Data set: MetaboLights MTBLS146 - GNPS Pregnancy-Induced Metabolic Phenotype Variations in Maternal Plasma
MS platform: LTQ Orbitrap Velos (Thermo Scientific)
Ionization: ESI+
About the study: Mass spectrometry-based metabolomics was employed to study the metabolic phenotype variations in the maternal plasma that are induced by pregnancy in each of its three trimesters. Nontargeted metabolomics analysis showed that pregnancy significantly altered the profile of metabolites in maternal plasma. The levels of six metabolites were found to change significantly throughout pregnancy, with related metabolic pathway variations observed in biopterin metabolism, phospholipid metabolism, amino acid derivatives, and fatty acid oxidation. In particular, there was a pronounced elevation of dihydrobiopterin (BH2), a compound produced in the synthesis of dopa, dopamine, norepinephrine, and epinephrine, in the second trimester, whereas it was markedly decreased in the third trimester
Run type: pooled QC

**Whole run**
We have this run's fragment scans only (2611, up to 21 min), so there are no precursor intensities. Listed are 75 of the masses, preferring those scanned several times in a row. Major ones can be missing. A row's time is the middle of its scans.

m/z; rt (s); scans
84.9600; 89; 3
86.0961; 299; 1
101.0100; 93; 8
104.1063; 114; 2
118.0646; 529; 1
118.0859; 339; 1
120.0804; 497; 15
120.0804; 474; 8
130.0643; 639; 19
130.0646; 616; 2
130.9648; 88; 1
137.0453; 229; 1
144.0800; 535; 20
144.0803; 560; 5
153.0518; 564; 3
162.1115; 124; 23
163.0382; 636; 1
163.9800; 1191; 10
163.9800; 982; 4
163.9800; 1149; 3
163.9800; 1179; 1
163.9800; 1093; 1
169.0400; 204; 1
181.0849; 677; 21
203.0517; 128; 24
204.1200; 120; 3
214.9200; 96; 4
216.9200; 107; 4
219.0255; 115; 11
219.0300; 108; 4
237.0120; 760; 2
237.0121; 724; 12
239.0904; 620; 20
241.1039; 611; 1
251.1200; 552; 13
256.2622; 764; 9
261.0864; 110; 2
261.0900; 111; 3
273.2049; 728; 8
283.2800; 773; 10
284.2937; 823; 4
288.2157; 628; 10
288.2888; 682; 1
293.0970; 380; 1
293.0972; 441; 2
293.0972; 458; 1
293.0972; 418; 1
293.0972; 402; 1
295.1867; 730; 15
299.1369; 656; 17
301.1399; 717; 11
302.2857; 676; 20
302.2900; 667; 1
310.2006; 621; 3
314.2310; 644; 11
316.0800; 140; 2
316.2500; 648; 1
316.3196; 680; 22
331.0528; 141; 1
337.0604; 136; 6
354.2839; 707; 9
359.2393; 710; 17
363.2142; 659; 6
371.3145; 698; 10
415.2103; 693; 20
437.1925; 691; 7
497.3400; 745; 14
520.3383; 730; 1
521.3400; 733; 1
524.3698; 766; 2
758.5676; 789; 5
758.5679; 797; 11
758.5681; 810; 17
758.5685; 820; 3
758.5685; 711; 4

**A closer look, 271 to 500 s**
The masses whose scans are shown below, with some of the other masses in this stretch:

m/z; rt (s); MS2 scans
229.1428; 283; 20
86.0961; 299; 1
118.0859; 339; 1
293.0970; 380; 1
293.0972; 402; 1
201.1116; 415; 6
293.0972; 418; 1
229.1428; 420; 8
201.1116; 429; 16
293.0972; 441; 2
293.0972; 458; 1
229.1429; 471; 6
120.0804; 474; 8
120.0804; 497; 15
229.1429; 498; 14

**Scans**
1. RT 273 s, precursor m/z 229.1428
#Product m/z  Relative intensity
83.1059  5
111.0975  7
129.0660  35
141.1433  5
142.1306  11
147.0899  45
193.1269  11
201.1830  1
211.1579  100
Ion formula probably C12H21O4+. A better scan would help confirm this. Much of the strong signal is not assigned to this ion.

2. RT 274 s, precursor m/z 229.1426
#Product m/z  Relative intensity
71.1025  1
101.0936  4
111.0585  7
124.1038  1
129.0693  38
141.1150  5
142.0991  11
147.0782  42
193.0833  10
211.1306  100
Ion formula probably C12H21O4+. A better scan would help confirm this.

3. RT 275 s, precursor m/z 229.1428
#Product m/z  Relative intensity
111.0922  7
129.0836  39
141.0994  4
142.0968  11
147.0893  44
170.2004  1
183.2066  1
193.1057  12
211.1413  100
Ion formula probably C12H21O4+. A better scan would help confirm this. Much of the strong signal is not assigned to this ion.

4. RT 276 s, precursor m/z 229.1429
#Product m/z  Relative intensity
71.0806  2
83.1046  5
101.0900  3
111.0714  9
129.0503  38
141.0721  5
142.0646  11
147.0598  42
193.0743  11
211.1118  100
The ion is C12H21O4+. A better scan would help confirm this. Much of the strong signal is not assigned to this ion.

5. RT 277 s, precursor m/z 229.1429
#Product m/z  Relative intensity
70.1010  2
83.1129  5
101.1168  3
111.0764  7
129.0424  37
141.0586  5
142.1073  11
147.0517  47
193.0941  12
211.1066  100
Ion formula probably C12H21O4+. A better scan would help confirm this. Much of the strong signal is not assigned to this ion.

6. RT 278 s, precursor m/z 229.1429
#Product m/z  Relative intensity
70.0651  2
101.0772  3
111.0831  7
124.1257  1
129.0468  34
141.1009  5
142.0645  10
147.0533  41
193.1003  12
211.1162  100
The ion is C12H21O4+. A better scan would help confirm this. Much of the strong signal is not assigned to this ion.

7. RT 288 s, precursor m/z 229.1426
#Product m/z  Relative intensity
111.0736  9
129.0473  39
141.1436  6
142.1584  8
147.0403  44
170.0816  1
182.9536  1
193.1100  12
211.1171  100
Ion formula probably C12H21O4+. A better scan would help confirm this. Much of the strong signal is not assigned to this ion.

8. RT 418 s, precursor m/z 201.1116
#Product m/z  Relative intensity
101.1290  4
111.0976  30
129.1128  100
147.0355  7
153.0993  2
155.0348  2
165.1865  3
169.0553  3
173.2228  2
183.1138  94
Ion formula probably C10H17O4+. A better scan would help confirm this. Much of the strong signal is not assigned to this ion.

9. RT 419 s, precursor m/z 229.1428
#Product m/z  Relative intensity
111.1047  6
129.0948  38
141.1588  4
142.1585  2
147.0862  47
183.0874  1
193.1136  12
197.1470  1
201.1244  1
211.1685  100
Ion formula probably C12H21O4+. A better scan would help confirm this. Much of the strong signal is not assigned to this ion.

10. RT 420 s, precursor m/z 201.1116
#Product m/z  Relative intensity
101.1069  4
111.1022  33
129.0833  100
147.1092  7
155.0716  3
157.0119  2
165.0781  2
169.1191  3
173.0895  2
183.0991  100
Ion formula probably C10H17O4+. A better scan would help confirm this.

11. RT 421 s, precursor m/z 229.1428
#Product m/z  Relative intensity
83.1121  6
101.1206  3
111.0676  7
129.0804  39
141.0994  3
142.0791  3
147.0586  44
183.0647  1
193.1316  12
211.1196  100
Ion formula probably C12H21O4+. A better scan would help confirm this. Much of the strong signal is not assigned to this ion.

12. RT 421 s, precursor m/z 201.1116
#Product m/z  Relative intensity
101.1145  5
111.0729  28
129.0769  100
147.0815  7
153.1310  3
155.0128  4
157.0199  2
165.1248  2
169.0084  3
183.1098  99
Ion formula probably C10H17O4+. A better scan would help confirm this. Much of the strong signal is not assigned to this ion.

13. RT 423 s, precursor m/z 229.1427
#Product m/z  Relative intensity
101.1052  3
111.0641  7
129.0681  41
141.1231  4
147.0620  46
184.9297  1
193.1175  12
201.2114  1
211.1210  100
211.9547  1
The ion is C12H21O4+. A better scan would help confirm this. Much of the strong signal is not assigned to this ion.

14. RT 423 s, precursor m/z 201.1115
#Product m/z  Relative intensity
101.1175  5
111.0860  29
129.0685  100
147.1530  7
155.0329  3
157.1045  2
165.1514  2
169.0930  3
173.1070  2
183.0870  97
Ion formula probably C10H17O4+. A better scan would help confirm this. Much of the strong signal is not assigned to this ion.

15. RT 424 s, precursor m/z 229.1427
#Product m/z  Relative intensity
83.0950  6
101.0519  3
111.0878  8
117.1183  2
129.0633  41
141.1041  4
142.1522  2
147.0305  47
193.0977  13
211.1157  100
Ion formula probably C12H21O4+. A better scan would help confirm this. Much of the strong signal is not assigned to this ion.

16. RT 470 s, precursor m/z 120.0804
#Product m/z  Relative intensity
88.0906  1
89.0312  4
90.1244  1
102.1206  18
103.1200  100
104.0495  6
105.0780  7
Ion formula probably C8H10N+. A better scan would help confirm this. Much of the strong signal is not assigned to this ion.

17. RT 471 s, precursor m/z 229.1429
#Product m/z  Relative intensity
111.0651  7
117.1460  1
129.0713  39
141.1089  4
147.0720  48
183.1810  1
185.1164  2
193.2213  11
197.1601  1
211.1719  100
The ion is C12H21O4+. A better scan would help confirm this. Much of the strong signal is not assigned to this ion.

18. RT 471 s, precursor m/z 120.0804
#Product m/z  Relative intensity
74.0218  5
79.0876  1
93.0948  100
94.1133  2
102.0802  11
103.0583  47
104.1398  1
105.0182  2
The ion is C8H10N+. A better scan would help confirm this. Much of the strong signal is not assigned to this ion.

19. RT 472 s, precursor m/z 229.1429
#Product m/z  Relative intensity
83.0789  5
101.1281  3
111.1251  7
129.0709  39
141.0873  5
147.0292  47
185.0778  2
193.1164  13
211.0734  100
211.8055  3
Ion formula probably C12H21O4+. A better scan would help confirm this. Much of the strong signal is not assigned to this ion.

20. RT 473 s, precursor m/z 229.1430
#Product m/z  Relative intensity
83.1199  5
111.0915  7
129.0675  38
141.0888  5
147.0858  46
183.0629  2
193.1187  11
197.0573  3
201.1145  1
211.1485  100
Ion formula probably C12H21O4+. A better scan would help confirm this. Much of the strong signal is not assigned to this ion.

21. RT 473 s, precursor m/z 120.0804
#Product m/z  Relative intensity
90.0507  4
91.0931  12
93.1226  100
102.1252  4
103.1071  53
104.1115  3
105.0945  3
Ion formula probably C8H10N+. A better scan would help confirm this. Much of the strong signal is not assigned to this ion.

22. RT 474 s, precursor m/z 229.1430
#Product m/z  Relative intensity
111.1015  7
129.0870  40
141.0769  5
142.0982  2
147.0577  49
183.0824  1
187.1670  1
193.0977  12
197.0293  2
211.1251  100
Ion formula probably C12H21O4+. A better scan would help confirm this. Much of the strong signal is not assigned to this ion.

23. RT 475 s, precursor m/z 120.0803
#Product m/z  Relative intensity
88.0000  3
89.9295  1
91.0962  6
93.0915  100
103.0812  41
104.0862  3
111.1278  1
Ion formula probably C8H10N+. A better scan would help confirm this. Much of the strong signal is not assigned to this ion.

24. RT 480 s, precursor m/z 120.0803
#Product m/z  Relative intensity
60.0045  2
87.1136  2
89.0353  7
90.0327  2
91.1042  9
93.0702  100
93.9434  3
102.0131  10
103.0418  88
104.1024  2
Ion formula probably C8H10N+. (p = 0.68).
Peak assignments: 93.0702: C7H9+

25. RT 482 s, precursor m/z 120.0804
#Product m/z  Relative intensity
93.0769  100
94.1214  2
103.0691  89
Ion formula probably C8H10N+. A better scan would help confirm this. Much of the strong signal is not assigned to this ion.

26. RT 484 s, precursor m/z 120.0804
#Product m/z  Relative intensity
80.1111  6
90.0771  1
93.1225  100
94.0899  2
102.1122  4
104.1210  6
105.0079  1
Ion formula probably C8H10N+. A better scan would help confirm this. Much of the strong signal is not assigned to this ion.

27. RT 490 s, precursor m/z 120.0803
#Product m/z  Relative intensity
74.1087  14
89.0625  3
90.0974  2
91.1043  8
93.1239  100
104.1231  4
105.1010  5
Ion formula probably C8H10N+. A better scan would help confirm this. Much of the strong signal is not assigned to this ion.

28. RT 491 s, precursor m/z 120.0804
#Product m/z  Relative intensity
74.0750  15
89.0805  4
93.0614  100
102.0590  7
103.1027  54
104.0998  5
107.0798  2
Ion formula probably C8H10N+. A better scan would help confirm this. Much of the strong signal is not assigned to this ion.

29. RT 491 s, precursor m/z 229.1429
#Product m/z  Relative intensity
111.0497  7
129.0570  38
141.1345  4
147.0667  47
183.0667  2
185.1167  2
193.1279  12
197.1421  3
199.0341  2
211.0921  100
The ion is C12H21O4+. A better scan would help confirm this. Much of the strong signal is not assigned to this ion.

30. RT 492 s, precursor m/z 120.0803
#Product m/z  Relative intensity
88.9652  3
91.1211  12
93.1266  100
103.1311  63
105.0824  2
Ion formula probably C8H10N+. A better scan would help confirm this. Much of the strong signal is not assigned to this ion.

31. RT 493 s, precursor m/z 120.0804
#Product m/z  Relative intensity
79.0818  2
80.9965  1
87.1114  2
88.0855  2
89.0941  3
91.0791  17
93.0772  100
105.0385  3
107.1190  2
Ion formula probably C8H10N+. A better scan would help confirm this. Much of the strong signal is not assigned to this ion.

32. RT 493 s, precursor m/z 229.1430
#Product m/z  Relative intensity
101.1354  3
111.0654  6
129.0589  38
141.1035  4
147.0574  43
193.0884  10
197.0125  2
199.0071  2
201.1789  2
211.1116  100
The ion is C12H21O4+. A better scan would help confirm this. Much of the strong signal is not assigned to this ion.

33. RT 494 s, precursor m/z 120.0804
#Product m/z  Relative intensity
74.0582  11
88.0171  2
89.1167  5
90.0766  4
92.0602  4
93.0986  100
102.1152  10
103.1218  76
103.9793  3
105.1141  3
Ion formula probably C8H10N+. A better scan would help confirm this. Much of the strong signal is not assigned to this ion.

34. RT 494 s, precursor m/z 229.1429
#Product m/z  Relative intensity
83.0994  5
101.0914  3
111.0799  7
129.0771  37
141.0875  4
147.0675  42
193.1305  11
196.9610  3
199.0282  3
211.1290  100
Ion formula probably C12H21O4+. A better scan would help confirm this.

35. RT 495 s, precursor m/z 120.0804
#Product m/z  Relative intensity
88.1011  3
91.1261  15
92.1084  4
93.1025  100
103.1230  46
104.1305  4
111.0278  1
Ion formula probably C8H10N+. A better scan would help confirm this. Much of the strong signal is not assigned to this ion.

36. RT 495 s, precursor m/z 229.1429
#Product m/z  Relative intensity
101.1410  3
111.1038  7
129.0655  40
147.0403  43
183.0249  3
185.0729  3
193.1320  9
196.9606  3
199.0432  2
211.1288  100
Ion formula probably C12H21O4+. A better scan would help confirm this.

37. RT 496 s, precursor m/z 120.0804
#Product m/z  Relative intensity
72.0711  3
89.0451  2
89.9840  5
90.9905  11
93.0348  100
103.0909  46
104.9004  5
Ion formula probably C8H10N+. A better scan would help confirm this. Much of the strong signal is not assigned to this ion.

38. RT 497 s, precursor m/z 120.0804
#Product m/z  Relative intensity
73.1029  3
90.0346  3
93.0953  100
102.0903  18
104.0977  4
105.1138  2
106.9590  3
Ion formula probably C8H10N+. A better scan would help confirm this. Much of the strong signal is not assigned to this ion.

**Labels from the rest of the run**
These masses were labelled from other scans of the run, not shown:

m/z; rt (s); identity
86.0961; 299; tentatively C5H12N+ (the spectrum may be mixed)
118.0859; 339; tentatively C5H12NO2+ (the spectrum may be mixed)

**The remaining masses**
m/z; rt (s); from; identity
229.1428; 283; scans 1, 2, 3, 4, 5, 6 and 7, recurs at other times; tentatively C12H21O4+ (the spectrum may be mixed) (perhaps background, or a peak's tail)
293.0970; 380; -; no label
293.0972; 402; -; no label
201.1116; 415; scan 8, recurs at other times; tentatively C10H17O4+ (the spectrum may be mixed) (perhaps background, or a peak's tail)
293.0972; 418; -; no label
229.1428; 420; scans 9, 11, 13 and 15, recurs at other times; tentatively C12H21O4+ (the spectrum may be mixed) (perhaps background, or a peak's tail)
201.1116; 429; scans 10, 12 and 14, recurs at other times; tentatively C10H17O4+ (perhaps background, or a peak's tail)
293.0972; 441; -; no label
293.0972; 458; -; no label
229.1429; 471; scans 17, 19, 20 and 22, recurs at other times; probably C12H21O4+ (the spectrum may be mixed) (perhaps background, or a peak's tail)
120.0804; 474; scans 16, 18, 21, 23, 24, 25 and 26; tentatively C8H10N+ (the spectrum may be mixed)
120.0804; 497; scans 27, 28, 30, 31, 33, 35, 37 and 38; tentatively C8H10N+ (the spectrum may be mixed)
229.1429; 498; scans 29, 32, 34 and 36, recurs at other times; probably C12H21O4+ (the spectrum may be mixed) (perhaps background, or a peak's tail)